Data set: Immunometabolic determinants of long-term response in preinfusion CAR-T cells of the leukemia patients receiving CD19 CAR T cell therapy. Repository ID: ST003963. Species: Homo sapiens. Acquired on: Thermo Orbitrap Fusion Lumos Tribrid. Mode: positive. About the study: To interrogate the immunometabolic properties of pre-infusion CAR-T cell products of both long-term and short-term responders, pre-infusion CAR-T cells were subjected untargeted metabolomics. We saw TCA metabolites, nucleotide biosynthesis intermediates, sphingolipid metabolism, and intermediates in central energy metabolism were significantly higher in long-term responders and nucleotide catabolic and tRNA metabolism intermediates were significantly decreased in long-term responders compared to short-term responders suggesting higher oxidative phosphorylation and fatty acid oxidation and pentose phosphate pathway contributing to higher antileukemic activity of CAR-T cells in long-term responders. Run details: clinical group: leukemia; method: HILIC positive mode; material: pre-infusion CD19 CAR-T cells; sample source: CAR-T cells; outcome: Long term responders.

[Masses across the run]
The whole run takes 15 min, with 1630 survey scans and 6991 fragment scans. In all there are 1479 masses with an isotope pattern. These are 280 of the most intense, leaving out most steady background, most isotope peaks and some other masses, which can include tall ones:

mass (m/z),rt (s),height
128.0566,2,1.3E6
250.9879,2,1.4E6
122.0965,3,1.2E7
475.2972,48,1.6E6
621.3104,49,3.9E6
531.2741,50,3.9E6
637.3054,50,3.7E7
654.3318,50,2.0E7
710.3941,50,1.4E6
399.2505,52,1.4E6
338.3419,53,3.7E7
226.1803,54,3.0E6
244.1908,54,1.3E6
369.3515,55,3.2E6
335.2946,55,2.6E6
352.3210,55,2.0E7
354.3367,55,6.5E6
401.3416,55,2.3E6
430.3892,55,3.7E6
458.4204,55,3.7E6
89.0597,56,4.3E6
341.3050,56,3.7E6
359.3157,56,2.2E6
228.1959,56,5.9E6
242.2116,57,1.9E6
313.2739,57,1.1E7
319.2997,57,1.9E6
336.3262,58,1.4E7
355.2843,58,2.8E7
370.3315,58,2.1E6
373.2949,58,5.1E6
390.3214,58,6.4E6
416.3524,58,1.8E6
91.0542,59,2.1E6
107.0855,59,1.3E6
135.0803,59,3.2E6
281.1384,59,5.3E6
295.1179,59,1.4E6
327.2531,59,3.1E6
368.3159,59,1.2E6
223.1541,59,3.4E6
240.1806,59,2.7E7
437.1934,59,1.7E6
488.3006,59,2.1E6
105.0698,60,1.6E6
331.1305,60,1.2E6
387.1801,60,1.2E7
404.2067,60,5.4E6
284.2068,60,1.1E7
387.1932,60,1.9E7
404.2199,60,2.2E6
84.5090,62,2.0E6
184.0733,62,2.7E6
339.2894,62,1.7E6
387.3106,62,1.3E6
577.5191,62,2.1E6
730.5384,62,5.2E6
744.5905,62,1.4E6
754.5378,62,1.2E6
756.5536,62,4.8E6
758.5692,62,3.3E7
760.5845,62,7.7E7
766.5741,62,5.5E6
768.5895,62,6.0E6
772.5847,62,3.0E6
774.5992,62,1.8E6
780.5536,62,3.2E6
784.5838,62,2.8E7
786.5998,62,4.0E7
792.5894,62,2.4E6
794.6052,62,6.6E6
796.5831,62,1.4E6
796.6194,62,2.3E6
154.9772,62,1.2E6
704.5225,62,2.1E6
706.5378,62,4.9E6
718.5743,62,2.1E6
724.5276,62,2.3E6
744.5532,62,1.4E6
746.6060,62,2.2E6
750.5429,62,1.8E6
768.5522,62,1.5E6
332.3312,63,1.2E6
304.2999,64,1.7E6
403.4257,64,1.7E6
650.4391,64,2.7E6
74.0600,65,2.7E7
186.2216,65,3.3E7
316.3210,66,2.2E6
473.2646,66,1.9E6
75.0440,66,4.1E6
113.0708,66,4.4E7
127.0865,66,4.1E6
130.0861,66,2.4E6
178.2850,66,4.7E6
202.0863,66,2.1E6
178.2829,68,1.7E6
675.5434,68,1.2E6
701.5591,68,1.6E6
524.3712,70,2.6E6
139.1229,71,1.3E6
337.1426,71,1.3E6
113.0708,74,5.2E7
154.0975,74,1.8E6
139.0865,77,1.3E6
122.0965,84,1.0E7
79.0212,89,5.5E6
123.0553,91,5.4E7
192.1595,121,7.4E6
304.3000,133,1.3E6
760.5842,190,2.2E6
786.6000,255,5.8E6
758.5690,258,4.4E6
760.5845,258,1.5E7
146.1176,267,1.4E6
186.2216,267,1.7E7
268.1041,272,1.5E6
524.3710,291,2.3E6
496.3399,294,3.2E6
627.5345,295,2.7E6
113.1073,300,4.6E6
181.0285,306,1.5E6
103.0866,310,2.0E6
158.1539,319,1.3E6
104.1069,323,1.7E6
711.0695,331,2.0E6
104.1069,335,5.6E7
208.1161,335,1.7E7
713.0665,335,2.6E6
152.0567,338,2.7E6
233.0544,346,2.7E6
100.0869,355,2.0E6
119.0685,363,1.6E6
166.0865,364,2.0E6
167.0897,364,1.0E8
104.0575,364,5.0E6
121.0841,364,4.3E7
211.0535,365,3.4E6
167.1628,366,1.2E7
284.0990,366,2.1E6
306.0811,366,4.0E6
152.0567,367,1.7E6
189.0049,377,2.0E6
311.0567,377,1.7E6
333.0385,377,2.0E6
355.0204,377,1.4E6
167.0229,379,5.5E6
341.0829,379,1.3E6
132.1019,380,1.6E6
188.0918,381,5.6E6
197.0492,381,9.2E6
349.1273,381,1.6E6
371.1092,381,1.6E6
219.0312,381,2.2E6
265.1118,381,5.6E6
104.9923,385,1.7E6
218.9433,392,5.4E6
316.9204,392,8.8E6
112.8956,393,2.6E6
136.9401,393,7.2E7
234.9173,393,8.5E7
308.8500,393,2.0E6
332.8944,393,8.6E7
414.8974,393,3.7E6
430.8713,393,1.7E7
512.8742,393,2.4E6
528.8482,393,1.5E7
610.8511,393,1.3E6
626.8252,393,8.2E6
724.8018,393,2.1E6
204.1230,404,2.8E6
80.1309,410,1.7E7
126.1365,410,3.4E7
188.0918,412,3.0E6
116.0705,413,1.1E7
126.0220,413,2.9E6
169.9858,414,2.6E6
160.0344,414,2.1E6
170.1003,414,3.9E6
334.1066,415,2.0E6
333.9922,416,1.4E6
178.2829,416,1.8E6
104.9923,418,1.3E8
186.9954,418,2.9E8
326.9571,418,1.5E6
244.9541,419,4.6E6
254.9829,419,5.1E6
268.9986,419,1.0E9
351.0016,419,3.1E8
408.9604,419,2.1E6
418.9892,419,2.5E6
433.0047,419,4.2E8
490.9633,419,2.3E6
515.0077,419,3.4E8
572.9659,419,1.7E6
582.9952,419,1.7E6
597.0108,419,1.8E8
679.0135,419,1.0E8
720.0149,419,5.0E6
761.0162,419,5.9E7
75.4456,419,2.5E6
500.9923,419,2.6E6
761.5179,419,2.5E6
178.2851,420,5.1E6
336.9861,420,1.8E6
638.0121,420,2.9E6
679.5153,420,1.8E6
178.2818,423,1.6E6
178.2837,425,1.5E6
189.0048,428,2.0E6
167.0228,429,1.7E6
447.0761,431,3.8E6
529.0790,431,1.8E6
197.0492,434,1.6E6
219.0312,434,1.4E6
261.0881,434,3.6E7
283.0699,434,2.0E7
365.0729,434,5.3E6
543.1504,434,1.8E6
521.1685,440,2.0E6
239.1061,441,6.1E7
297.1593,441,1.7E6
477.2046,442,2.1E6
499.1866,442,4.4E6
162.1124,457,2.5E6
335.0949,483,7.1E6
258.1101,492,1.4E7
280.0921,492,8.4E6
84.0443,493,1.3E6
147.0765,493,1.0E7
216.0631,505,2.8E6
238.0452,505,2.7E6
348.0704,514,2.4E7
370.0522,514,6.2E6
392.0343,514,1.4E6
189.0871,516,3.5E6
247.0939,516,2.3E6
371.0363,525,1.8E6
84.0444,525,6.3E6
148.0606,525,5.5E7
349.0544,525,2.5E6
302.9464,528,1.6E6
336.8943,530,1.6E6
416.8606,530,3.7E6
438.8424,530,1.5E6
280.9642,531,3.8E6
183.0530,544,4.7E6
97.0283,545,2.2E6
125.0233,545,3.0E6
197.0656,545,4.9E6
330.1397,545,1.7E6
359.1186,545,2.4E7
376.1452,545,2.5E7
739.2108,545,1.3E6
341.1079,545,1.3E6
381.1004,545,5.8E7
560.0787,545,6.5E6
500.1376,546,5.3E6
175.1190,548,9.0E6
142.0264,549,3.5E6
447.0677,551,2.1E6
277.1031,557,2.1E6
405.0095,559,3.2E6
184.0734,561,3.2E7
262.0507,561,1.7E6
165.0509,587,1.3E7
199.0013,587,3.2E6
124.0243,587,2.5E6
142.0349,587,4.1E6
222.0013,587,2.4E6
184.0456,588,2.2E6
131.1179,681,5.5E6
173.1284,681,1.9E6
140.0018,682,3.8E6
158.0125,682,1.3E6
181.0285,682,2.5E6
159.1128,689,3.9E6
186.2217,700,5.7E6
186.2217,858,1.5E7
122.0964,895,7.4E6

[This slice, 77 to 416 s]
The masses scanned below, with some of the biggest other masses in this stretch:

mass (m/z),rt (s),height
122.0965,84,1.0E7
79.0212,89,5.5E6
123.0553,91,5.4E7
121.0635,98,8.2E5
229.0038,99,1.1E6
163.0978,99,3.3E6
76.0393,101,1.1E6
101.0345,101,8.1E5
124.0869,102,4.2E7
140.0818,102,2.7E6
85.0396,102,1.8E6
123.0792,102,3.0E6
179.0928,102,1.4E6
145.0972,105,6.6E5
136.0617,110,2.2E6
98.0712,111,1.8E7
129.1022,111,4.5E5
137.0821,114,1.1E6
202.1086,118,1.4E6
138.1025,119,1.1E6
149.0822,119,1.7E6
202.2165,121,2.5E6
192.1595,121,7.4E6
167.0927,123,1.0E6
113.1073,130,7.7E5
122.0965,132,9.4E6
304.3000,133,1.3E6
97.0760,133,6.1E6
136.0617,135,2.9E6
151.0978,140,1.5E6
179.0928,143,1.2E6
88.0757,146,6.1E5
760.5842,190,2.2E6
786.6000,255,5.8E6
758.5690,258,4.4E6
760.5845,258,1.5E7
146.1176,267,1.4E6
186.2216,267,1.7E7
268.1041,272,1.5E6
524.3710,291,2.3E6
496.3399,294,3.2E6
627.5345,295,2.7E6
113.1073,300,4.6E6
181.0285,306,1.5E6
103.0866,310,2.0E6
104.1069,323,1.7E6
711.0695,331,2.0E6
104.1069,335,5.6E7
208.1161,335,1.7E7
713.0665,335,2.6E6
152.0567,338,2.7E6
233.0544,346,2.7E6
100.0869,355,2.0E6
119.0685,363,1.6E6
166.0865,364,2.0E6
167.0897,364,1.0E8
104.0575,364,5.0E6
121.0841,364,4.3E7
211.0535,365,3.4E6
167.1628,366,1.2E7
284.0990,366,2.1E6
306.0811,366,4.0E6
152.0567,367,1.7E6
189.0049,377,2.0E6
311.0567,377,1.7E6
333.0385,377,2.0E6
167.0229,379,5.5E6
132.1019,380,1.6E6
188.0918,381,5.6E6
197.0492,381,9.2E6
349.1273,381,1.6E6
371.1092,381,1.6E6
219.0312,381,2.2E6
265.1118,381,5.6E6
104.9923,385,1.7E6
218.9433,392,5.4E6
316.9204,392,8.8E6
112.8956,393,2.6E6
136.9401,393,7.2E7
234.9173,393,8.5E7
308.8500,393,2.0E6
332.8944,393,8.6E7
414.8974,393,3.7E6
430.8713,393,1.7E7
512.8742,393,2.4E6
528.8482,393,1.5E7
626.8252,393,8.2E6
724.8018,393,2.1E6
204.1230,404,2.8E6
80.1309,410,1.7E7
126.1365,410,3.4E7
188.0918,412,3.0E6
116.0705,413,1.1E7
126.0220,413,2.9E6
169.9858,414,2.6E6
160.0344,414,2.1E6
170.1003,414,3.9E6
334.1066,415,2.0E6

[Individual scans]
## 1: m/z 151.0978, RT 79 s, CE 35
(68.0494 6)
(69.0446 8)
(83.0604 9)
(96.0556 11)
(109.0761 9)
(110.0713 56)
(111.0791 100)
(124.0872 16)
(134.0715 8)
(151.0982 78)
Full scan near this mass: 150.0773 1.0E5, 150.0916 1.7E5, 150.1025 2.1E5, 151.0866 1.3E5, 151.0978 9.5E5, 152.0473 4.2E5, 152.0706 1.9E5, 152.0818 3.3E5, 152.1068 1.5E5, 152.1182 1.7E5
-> Composition C7H11N4+; not identified further.
Peaks: 151.0982 C7H11N4+ precursor | 134.0715 C7H8N3+ (loss of NH3) | 124.0872 C6H10N3+ (loss of HCN) | 110.0713 C5H8N3+ (loss of C2H3N) | 109.0761 C6H9N2+ (loss of CH2N2) | 96.0556 C4H6N3+ (loss of C3H5N) | 83.0604 C4H7N2+ (loss of C3H4N2) | 69.0446 C3H5N2+ (loss of C4H6N2) | 68.0494 C4H6N+ (loss of C3H5N3)

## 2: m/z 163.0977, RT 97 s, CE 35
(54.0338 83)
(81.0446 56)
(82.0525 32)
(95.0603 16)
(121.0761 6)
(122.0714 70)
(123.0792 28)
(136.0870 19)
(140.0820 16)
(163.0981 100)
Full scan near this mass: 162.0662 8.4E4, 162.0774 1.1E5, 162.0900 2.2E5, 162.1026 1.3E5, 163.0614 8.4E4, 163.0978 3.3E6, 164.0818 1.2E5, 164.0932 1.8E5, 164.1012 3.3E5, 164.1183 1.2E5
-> Composition C8H11N4+; not identified further.
Peaks: 163.0981 C8H11N4+ precursor | 136.0870 C7H10N3+ (loss of HCN) | 123.0792 C6H9N3+• | 122.0714 C6H8N3+ (loss of C2H3N) | 121.0761 C7H9N2+ (loss of CH2N2) | 95.0603 C5H7N2+ (loss of C3H4N2) | 81.0446 C4H5N2+ (loss of C4H6N2) | 54.0338 C3H4N+

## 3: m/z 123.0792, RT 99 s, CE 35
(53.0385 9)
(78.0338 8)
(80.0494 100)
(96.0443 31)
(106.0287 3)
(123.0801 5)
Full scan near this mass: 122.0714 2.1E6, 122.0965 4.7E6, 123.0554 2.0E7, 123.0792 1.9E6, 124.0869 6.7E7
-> Small ions: 80.0494 C5H6N+, 78.0338 C5H4N+, 53.0385 C4H5+. The spectrum may be mixed.

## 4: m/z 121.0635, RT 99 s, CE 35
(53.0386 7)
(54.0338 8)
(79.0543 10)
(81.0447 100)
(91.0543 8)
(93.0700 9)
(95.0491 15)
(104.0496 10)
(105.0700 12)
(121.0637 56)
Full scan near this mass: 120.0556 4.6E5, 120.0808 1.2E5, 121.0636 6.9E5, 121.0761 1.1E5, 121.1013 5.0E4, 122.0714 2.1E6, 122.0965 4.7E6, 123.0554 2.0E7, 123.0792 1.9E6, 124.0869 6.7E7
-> Small ions: 105.0700 C8H9+, 95.0491 C6H7O+, 93.0700 C7H9+, 91.0543 C7H7+, 81.0447 C4H5N2+, 79.0543 C6H7+, 54.0338 C3H4N+, 53.0386 C4H5+.

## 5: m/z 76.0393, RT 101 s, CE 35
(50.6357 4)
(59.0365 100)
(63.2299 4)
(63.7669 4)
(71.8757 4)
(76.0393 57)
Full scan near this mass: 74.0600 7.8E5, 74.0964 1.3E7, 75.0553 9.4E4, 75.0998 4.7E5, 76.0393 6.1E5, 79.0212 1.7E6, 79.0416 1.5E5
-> Composition C2H6NO2+; not identified further. This scan alone may not settle the call.

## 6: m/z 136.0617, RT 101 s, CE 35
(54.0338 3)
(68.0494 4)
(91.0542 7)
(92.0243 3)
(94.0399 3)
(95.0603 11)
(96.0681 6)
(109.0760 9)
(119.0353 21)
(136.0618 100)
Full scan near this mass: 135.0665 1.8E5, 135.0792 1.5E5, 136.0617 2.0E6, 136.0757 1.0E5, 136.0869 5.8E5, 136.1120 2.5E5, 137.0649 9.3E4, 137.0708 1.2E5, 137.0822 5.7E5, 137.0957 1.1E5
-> Composition C5H6N5+; not identified further.

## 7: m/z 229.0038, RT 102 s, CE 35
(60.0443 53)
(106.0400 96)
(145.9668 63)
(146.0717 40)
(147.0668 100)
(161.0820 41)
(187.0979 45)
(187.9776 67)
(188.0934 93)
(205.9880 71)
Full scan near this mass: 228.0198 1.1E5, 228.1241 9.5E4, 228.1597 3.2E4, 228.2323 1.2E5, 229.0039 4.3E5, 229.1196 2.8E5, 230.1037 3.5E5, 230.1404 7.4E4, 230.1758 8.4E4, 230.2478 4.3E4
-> Reads as inorganic or metal-containing ion. This scan alone may not settle the call.

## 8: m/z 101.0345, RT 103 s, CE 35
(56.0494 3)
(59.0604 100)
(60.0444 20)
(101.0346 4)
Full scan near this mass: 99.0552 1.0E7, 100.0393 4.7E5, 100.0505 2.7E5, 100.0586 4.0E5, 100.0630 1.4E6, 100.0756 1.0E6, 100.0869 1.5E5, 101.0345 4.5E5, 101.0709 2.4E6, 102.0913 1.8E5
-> Best ion formula, uncertain: C3H5N2O2+. Much of the strong signal is not assigned to this ion. The spectrum may be mixed.

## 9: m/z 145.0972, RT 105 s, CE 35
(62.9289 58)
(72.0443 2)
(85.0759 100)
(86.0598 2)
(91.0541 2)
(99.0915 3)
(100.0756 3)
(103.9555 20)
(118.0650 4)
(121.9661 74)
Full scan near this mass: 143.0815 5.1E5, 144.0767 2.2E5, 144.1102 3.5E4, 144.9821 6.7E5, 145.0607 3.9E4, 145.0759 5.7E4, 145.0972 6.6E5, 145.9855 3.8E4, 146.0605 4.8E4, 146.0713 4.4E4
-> Likely formula C6H12N2O2 ([M+H]+, ion C6H13N2O2+). Much of the strong signal is not assigned to this ion. The spectrum may be mixed.

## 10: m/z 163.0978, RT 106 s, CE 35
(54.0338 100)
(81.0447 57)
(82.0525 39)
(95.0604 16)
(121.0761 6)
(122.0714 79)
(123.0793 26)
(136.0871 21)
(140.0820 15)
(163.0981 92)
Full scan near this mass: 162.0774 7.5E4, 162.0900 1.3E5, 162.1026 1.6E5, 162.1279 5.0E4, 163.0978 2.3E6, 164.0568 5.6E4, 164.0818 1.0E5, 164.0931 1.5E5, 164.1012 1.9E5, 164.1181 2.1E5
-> Composition C8H11N4+; not identified further.
Peaks: 163.0981 C8H11N4+ precursor | 136.0871 C7H10N3+ (loss of HCN) | 123.0793 C6H9N3+• | 122.0714 C6H8N3+ (loss of C2H3N) | 121.0761 C7H9N2+ (loss of CH2N2) | 95.0604 C5H7N2+ (loss of C3H4N2) | 81.0447 C4H5N2+ (loss of C4H6N2) | 54.0338 C3H4N+

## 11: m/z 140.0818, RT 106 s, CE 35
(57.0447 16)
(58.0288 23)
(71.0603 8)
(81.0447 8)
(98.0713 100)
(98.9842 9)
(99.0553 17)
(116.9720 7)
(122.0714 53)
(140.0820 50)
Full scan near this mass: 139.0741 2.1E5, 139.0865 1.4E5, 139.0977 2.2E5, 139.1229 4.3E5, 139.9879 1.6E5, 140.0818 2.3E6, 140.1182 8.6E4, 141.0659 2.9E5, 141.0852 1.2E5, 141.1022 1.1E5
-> Composition C6H10N3O+; not identified further. Class: Organonitrogen compounds.
Peaks: 140.0820 C6H10N3O+ precursor | 122.0714 C6H8N3+ (loss of H2O) | 99.0553 C4H7N2O+ (loss of C2H3N) | 98.0713 C4H8N3+ (loss of C2H2O) | 81.0447 C4H5N2+ (loss of C2H5NO) | 71.0603 C3H7N2+ (loss of C3H3NO) | 58.0288 C2H4NO+ (loss of C4H6N2) | 57.0447 C2H5N2+ (loss of C4H5NO)

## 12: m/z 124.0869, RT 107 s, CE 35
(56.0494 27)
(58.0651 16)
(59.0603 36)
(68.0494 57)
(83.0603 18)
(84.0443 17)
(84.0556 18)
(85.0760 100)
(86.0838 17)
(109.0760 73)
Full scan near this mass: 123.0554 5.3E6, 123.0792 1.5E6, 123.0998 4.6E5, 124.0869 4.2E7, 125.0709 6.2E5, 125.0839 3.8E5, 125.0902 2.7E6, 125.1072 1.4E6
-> Composition C6H10N3+; not identified further.
Peaks: 85.0760 C4H9N2+ (loss of C2HN) | 84.0556 C3H6N3+ (loss of C3H4) | 83.0603 C4H7N2+ (loss of C2H3N) | 68.0494 C4H6N+ (loss of C2H4N2) | 59.0603 C2H7N2+ (loss of C4H3N) | 58.0651 C3H8N+ (loss of C3H2N2) | 56.0494 C3H6N+ (loss of C3H4N2)

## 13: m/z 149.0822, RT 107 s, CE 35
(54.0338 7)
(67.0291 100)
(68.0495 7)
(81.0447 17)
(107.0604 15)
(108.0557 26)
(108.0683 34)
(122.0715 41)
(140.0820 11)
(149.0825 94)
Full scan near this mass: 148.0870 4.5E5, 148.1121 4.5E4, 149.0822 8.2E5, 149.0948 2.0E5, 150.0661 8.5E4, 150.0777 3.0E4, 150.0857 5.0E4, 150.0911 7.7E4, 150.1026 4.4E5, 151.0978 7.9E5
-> Composition C7H9N4+; not identified further.
Peaks: 149.0825 C7H9N4+ precursor | 122.0715 C6H8N3+ (loss of HCN) | 108.0683 C6H8N2+• | 108.0557 C5H6N3+ (loss of C2H3N) | 107.0604 C6H7N2+ (loss of CH2N2) | 81.0447 C4H5N2+ (loss of C3H4N2) | 68.0495 C4H6N+ (loss of C3H3N3) | 67.0291 C3H3N2+ (loss of C4H6N2) | 54.0338 C3H4N+ (loss of C4H5N3)

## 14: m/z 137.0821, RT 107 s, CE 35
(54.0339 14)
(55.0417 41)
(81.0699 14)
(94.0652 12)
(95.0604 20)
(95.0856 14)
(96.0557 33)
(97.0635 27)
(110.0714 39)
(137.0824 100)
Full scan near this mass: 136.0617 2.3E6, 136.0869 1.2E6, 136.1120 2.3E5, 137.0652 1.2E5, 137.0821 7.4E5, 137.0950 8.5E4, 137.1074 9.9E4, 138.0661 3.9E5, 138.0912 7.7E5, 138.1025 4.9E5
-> Composition C6H9N4+; not identified further.
Peaks: 137.0824 C6H9N4+ precursor | 110.0714 C5H8N3+ (loss of HCN) | 96.0557 C4H6N3+ (loss of C2H3N) | 95.0604 C5H7N2+ (loss of CH2N2) | 54.0339 C3H4N+ (loss of C3H5N3)

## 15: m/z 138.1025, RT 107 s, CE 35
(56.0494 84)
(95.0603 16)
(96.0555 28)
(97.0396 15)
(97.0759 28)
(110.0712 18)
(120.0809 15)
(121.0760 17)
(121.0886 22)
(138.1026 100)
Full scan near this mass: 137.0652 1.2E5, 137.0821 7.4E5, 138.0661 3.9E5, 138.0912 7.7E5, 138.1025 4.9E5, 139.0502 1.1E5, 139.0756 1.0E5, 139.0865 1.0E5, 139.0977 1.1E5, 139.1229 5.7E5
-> Composition C7H12N3+; not identified further.
Peaks: 138.1026 C7H12N3+ precursor | 121.0760 C7H9N2+ (loss of NH3) | 110.0712 C5H8N3+ (loss of C2H4) | 97.0759 C5H9N2+ (loss of C2H3N) | 96.0555 C4H6N3+ (loss of C3H6) | 95.0603 C5H7N2+ (loss of C2H5N) | 56.0494 C3H6N+ (loss of C4H6N2)

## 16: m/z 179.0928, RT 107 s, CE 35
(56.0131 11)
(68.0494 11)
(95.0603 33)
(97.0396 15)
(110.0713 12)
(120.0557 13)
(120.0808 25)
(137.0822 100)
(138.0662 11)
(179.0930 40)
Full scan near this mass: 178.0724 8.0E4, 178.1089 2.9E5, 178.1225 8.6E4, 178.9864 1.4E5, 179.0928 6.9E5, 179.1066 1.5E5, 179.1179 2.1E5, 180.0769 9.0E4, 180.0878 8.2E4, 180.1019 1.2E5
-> Composition C8H11N4O+; not identified further.
Peaks: 179.0930 C8H11N4O+ precursor | 138.0662 C6H8N3O+ (loss of C2H3N) | 137.0822 C6H9N4+ (loss of C2H2O) | 120.0557 C6H6N3+ (loss of C2H5NO) | 110.0713 C5H8N3+ (loss of C3H3NO) | 97.0396 C4H5N2O+ (loss of C4H6N2) | 95.0603 C5H7N2+ (loss of C3H4N2O) | 68.0494 C4H6N+ | 56.0131 C2H2NO+

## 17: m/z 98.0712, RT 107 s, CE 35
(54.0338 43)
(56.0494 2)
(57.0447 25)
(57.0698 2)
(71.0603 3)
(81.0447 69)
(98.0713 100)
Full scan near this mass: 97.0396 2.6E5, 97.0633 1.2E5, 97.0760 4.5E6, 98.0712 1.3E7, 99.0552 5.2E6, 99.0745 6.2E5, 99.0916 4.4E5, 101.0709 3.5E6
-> Composition C4H8N3+; not identified further.
Peaks: 98.0713 C4H8N3+ precursor | 81.0447 C4H5N2+ (loss of NH3) | 57.0447 C2H5N2+ (loss of C2H3N) | 54.0338 C3H4N+ (loss of CH4N2)

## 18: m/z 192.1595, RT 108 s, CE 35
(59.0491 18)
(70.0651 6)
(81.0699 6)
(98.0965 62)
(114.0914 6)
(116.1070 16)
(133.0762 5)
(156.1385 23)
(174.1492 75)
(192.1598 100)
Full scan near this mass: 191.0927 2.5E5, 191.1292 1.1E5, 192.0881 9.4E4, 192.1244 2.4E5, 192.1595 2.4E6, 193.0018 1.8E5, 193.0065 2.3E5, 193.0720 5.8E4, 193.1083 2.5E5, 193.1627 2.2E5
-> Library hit: Triisopropanolamine; C9H21NO3; [M+H]+; CC(O)CN(CC(C)O)CC(C)O.
Peaks: 192.1598 C9H22NO3+ precursor | 174.1492 C9H20NO2+ (loss of H2O) | 156.1385 C9H18NO+ (loss of 2 H2O) | 116.1070 C6H14NO+ (loss of C3H8O2) | 114.0914 C6H12NO+ | 98.0965 C6H12N+ | 81.0699 C6H9+ | 70.0651 C4H8N+ | 59.0491 C3H7O+

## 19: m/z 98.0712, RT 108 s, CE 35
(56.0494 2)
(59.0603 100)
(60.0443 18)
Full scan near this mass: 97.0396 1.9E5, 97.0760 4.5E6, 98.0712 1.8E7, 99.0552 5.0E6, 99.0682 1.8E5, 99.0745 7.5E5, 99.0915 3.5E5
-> Composition C4H8N3+; not identified further.
Peaks: 59.0603 C2H7N2+ (loss of C2HN)

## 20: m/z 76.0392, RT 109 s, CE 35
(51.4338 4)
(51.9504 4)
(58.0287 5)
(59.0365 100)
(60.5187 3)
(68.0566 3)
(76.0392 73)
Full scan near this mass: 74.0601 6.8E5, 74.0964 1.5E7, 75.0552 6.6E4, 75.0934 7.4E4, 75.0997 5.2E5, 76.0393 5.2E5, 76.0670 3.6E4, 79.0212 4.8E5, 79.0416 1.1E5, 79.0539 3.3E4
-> Likely formula C2H5NO2 ([M+H]+, ion C2H6NO2+).
Peaks: 76.0392 C2H6NO2+ precursor | 58.0287 C2H4NO+ (loss of H2O)

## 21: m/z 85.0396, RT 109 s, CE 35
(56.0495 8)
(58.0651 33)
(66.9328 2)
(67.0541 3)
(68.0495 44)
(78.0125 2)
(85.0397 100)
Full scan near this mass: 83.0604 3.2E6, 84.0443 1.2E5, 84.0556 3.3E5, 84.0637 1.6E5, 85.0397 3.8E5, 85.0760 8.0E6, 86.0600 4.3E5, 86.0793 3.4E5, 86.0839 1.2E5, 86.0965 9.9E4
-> Likely formula C3H4N2O ([M+H]+, ion C3H5N2O+). The spectrum may be mixed.

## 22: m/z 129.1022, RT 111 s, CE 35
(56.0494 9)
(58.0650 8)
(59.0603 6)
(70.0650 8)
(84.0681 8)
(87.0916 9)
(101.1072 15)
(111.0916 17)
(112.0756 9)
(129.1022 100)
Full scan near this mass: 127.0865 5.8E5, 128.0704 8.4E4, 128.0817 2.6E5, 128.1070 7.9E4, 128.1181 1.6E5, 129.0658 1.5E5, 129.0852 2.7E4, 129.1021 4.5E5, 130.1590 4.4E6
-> Likely formula C6H12N2O ([M+H]+, ion C6H13N2O+).
Candidates for C6H12N2O [M+H]+, with the chance of each: 0.35 3-(ethylhydrazinylidene)butan-2-one, CCNN=C(C)C(C)=O | 0.65 other
Peaks: 129.1022 C6H13N2O+ precursor | 112.0756 C6H10NO+ (loss of NH3) | 111.0916 C6H11N2+ (loss of H2O) | 101.1072 C5H13N2+ (loss of CO) | 87.0916 C4H11N2+ (loss of C2H2O) | 70.0650 C4H8N+ (loss of C2H5NO) | 59.0603 C2H7N2+ (loss of C4H6O) | 58.0650 C3H8N+ (loss of C3H5NO) | 56.0494 C3H6N+ (loss of C3H7NO)

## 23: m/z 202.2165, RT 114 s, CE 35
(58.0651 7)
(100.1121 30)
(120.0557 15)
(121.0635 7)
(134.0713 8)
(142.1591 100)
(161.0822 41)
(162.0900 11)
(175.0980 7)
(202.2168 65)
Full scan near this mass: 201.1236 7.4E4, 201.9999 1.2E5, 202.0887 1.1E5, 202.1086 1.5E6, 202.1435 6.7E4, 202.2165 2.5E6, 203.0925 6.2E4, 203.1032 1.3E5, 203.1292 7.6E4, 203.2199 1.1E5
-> Likely formula C12H27NO ([M+H]+, ion C12H28NO+). Class: Organonitrogen compounds.
Candidates for C12H27NO [M+H]+, with the chance of each: 0.17 4-(dibutylamino)butan-2-ol, CCCCN(CCCC)CCC(C)O (in silico) | 0.83 other
Peaks: 202.2168 C12H28NO+ precursor | 142.1591 C9H20N+ (loss of C3H8O) | 100.1121 C6H14N+ | 58.0651 C3H8N+

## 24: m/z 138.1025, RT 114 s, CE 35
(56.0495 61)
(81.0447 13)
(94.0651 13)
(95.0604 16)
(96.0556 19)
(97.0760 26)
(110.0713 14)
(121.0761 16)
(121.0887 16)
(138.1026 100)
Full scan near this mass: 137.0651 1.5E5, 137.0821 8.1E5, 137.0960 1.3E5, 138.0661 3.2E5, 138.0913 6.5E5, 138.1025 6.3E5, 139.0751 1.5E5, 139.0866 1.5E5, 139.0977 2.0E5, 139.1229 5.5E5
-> Composition C7H12N3+; not identified further.
Peaks: 138.1026 C7H12N3+ precursor | 121.0761 C7H9N2+ (loss of NH3) | 110.0713 C5H8N3+ (loss of C2H4) | 97.0760 C5H9N2+ (loss of C2H3N) | 96.0556 C4H6N3+ (loss of C3H6) | 95.0604 C5H7N2+ (loss of C2H5N) | 94.0651 C6H8N+ (loss of CH4N2) | 81.0447 C4H5N2+ (loss of C3H7N) | 56.0495 C3H6N+ (loss of C4H6N2)

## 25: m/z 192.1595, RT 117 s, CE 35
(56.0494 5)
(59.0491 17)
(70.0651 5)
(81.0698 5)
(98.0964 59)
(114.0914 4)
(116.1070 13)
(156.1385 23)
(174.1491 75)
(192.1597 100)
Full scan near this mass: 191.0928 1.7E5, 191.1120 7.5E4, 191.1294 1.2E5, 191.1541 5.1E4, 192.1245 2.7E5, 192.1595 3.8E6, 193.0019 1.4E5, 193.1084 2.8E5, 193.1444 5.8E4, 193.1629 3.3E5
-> Putatively Triisopropanolamine (C9H21NO3, [M+H]+): CC(O)CN(CC(C)O)CC(C)O.
Peaks: 192.1597 C9H22NO3+ precursor | 174.1491 C9H20NO2+ (loss of H2O) | 156.1385 C9H18NO+ (loss of 2 H2O) | 116.1070 C6H14NO+ (loss of C3H8O2) | 114.0914 C6H12NO+ | 98.0964 C6H12N+ | 81.0698 C6H9+ | 70.0651 C4H8N+ | 59.0491 C3H7O+ | 56.0494 C3H6N+

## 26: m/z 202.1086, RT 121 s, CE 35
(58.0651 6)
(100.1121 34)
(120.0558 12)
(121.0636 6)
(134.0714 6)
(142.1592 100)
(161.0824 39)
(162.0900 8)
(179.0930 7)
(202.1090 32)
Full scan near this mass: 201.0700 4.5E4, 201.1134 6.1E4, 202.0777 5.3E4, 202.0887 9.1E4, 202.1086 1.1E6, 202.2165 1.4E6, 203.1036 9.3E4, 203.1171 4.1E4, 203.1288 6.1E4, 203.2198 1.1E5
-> Composition C10H12N5+; not identified further. This scan alone may not settle the call. The spectrum may be mixed.

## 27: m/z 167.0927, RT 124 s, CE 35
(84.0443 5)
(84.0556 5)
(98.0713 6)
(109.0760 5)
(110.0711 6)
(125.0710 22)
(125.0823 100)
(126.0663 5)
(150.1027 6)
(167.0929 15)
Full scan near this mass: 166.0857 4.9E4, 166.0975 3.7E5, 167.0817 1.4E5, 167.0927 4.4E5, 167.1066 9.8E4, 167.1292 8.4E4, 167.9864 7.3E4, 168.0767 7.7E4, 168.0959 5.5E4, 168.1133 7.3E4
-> Composition C7H11N4O+; not identified further. Class: Organonitrogen compounds.
Peaks: 167.0929 C7H11N4O+ precursor | 126.0663 C5H8N3O+ (loss of C2H3N) | 125.0823 C5H9N4+ (loss of C2H2O) | 125.0710 C6H9N2O+ (loss of CH2N2) | 110.0711 C5H8N3+ (loss of C2H3NO) | 109.0760 C6H9N2+ (loss of CH2N2O) | 98.0713 C4H8N3+ (loss of C3H3NO) | 84.0556 C3H6N3+ (loss of C4H5NO) | 84.0443 C4H6NO+ (loss of C3H5N3)

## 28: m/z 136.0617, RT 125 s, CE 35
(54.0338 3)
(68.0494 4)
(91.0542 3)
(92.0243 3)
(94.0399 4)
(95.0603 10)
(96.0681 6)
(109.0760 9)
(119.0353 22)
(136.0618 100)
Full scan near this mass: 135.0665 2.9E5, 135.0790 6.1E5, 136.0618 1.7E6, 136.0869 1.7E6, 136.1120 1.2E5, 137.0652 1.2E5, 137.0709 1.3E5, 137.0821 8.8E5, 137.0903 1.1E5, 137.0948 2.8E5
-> Composition C5H6N5+; not identified further. Class: Imidazopyrimidines.
Peaks: 136.0618 C5H6N5+ precursor | 119.0353 C5H3N4+ (loss of NH3) | 94.0399 C4H4N3+ (loss of CH2N2) | 92.0243 C4H2N3+ (loss of CH4N2) | 54.0338 C3H4N+ (loss of C2H2N4)

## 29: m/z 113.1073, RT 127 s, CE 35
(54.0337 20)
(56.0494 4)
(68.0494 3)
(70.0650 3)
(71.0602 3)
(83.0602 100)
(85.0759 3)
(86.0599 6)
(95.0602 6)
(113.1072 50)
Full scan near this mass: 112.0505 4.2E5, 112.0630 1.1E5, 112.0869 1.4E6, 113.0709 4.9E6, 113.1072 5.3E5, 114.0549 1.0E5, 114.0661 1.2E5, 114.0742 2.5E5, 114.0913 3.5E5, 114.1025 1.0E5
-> Likely formula C6H12N2 ([M+H]+, ion C6H13N2+).
Peaks: 113.1072 C6H13N2+ precursor | 83.0602 C4H7N2+ (loss of C2H6) | 54.0337 C3H4N+ (loss of C3H9N)

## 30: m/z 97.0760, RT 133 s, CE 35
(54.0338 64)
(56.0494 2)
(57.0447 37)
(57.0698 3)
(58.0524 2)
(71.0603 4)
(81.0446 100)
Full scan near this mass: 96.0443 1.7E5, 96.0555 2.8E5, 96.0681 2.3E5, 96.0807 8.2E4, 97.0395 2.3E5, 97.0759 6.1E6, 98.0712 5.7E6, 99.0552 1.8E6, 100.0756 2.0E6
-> Composition C5H9N2+; not identified further.
Peaks: 81.0446 C4H5N2+ (loss of CH4) | 57.0447 C2H5N2+ (loss of C3H4) | 54.0338 C3H4N+ (loss of C2H5N)

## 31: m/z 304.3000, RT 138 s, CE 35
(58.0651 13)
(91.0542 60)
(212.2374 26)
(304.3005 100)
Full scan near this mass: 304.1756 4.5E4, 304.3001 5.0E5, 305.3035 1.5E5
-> Composition C21H38N+; not identified further. Class: Benzene and substituted derivatives.
Peaks: 304.3005 C21H38N+ precursor | 212.2374 C14H30N+ (loss of C7H8) | 91.0542 C7H7+ | 58.0651 C3H8N+

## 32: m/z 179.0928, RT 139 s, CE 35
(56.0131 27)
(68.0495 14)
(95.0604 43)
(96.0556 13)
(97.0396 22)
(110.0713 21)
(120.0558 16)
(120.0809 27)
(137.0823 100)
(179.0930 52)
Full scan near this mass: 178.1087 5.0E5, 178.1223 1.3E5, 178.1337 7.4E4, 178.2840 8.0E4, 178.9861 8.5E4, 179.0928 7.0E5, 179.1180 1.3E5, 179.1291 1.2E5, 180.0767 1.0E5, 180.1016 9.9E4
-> Composition C8H11N4O+; not identified further.
Peaks: 179.0930 C8H11N4O+ precursor | 137.0823 C6H9N4+ (loss of C2H2O) | 120.0558 C6H6N3+ (loss of C2H5NO) | 110.0713 C5H8N3+ (loss of C3H3NO) | 97.0396 C4H5N2O+ (loss of C4H6N2) | 96.0556 C4H6N3+ (loss of C4H5NO) | 95.0604 C5H7N2+ (loss of C3H4N2O) | 68.0495 C4H6N+ | 56.0131 C2H2NO+

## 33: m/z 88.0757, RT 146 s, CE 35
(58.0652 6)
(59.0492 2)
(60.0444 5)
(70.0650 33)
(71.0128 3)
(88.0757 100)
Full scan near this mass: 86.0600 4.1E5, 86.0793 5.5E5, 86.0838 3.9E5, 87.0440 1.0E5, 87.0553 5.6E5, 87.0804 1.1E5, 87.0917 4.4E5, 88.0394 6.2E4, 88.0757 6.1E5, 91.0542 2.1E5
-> Composition C4H10NO+; not identified further.
Peaks: 88.0757 C4H10NO+ precursor | 70.0650 C4H8N+ (loss of H2O) | 60.0444 C2H6NO+ (loss of C2H4) | 59.0492 C3H7O+ (loss of CH3N) | 58.0652 C3H8N+ (loss of CH2O)

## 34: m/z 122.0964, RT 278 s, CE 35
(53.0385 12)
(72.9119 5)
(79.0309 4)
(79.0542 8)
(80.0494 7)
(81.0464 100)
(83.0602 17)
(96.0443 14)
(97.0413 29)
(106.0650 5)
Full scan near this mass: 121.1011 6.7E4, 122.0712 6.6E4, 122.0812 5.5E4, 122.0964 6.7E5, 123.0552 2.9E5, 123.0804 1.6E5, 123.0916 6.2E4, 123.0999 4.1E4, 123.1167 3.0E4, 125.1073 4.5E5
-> Composition C8H12N+; not identified further. This scan alone may not settle the call. Much of the strong signal is not assigned to this ion.

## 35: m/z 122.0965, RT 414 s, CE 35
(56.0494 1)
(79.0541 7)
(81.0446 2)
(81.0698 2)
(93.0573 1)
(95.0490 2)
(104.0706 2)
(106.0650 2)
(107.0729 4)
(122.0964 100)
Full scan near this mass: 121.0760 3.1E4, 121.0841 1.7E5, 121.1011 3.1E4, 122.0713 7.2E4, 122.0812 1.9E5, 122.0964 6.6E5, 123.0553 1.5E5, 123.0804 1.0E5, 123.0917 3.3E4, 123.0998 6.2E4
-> Likely formula C8H11N ([M+H]+, ion C8H12N+). Class: Pyridines and derivatives.
Candidates for C8H11N [M+H]+, with the chance of each: 0.40 2,4,6-Trimethylpyridine, Cc1cc(C)nc(C)c1 | 0.06 2,3,6-trimethylpyridine, Cc1ccc(C)c(C)n1 | 0.54 other
Peaks: 122.0964 C8H12N+ precursor | 107.0729 C7H9N+• | 106.0650 C7H8N+ (loss of CH4) | 93.0573 C6H7N+• | 81.0698 C6H9+ (loss of C2H3N) | 79.0541 C6H7+ (loss of C2H5N) | 56.0494 C3H6N+ (loss of C5H6)

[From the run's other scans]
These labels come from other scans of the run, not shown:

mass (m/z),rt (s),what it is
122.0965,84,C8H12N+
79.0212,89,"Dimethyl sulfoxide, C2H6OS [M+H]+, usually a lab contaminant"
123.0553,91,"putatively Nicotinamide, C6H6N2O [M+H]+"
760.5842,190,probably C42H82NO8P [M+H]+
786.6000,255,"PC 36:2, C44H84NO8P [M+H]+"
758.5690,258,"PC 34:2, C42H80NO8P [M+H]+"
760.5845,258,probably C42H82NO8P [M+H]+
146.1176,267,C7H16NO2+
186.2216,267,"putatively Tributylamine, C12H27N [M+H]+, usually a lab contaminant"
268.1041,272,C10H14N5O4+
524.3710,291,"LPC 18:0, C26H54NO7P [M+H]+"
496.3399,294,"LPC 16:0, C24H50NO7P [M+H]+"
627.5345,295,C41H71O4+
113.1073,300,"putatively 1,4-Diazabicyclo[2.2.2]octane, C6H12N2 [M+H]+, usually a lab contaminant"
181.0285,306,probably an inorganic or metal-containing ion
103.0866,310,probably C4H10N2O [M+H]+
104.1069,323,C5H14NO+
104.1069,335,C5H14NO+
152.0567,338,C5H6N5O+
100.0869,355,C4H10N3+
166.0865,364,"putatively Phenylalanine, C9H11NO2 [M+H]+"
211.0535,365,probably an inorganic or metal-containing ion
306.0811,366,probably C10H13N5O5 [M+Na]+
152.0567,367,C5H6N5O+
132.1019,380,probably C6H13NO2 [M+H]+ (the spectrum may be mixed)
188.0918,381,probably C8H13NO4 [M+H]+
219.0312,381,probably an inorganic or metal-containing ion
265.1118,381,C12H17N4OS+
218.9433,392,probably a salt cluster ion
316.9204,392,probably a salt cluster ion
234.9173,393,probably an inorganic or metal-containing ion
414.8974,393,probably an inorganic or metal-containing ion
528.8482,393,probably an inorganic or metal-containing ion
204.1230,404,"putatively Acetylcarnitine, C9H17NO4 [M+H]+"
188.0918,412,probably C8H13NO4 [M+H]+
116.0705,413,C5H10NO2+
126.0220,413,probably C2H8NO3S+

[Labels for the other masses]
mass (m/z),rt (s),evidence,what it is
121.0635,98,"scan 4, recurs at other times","unassigned (perhaps background, or a peak's tail)"
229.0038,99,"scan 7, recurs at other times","probably an inorganic or metal-containing ion (perhaps background, or a peak's tail)"
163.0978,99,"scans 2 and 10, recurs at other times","C8H11N4+ (perhaps background, or a peak's tail)"
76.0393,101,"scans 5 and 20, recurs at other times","probably C2H5NO2 [M+H]+ (perhaps background, or a peak's tail)"
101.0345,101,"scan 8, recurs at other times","tentatively C3H5N2O2+ (the spectrum may be mixed) (perhaps background, or a peak's tail)"
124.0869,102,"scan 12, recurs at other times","C6H10N3+ (perhaps background, or a peak's tail)"
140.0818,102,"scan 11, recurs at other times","C6H10N3O+ (perhaps background, or a peak's tail)"
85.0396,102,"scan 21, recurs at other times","probably C3H4N2O [M+H]+ (the spectrum may be mixed) (perhaps background, or a peak's tail)"
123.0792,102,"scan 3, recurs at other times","unassigned (perhaps background, or a peak's tail)"
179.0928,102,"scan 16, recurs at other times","C8H11N4O+ (perhaps background, or a peak's tail)"
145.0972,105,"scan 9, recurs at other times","probably C6H12N2O2 [M+H]+ (the spectrum may be mixed) (perhaps background, or a peak's tail)"
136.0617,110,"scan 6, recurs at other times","probably C5H6N5+ (perhaps background, or a peak's tail)"
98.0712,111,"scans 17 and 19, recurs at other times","C4H8N3+ (perhaps background, or a peak's tail)"
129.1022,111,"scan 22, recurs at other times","probably C6H12N2O [M+H]+ (perhaps background, or a peak's tail)"
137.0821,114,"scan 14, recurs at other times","C6H9N4+ (perhaps background, or a peak's tail)"
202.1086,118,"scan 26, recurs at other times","probably C10H12N5+ (the spectrum may be mixed) (perhaps background, or a peak's tail)"
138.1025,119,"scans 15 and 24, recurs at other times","C7H12N3+ (perhaps background, or a peak's tail)"
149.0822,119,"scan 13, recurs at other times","C7H9N4+ (perhaps background, or a peak's tail)"
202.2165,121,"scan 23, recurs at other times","probably C12H27NO [M+H]+ (perhaps background, or a peak's tail)"
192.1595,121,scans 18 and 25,"putatively Triisopropanolamine, C9H21NO3 [M+H]+, usually a lab contaminant"
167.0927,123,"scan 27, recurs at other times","C7H11N4O+ (perhaps background, or a peak's tail)"
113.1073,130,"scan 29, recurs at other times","probably C6H12N2 [M+H]+ (perhaps background, or a peak's tail)"
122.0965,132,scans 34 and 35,probably C8H11N [M+H]+
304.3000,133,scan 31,C21H38N+
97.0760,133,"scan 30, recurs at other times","C5H9N2+ (perhaps background, or a peak's tail)"
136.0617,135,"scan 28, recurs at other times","C5H6N5+ (perhaps background, or a peak's tail)"
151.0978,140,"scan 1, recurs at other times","C7H11N4+ (perhaps background, or a peak's tail)"
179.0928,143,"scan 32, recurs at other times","C8H11N4O+ (perhaps background, or a peak's tail)"
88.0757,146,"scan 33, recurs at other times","C4H10NO+ (perhaps background, or a peak's tail)"
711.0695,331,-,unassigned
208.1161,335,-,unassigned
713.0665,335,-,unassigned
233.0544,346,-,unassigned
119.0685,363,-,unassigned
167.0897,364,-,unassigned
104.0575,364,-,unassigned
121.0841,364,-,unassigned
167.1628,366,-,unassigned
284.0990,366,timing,probably [M+H]+ of the molecule that gives 306.0811 (C10H13N5O5)
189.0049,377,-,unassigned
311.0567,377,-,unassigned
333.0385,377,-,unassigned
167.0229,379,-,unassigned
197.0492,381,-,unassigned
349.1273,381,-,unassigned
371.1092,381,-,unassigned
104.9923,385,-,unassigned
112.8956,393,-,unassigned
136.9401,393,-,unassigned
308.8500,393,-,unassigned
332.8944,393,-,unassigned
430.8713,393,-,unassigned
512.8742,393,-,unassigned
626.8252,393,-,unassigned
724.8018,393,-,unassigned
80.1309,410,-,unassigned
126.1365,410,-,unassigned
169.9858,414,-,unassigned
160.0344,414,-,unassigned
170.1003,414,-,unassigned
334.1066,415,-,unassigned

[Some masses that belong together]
- At 366 s, 2 masses probably come from one molecule, C10H13N5O5: 306.0811 [M+Na]+ and 284.0990 [M+H]+.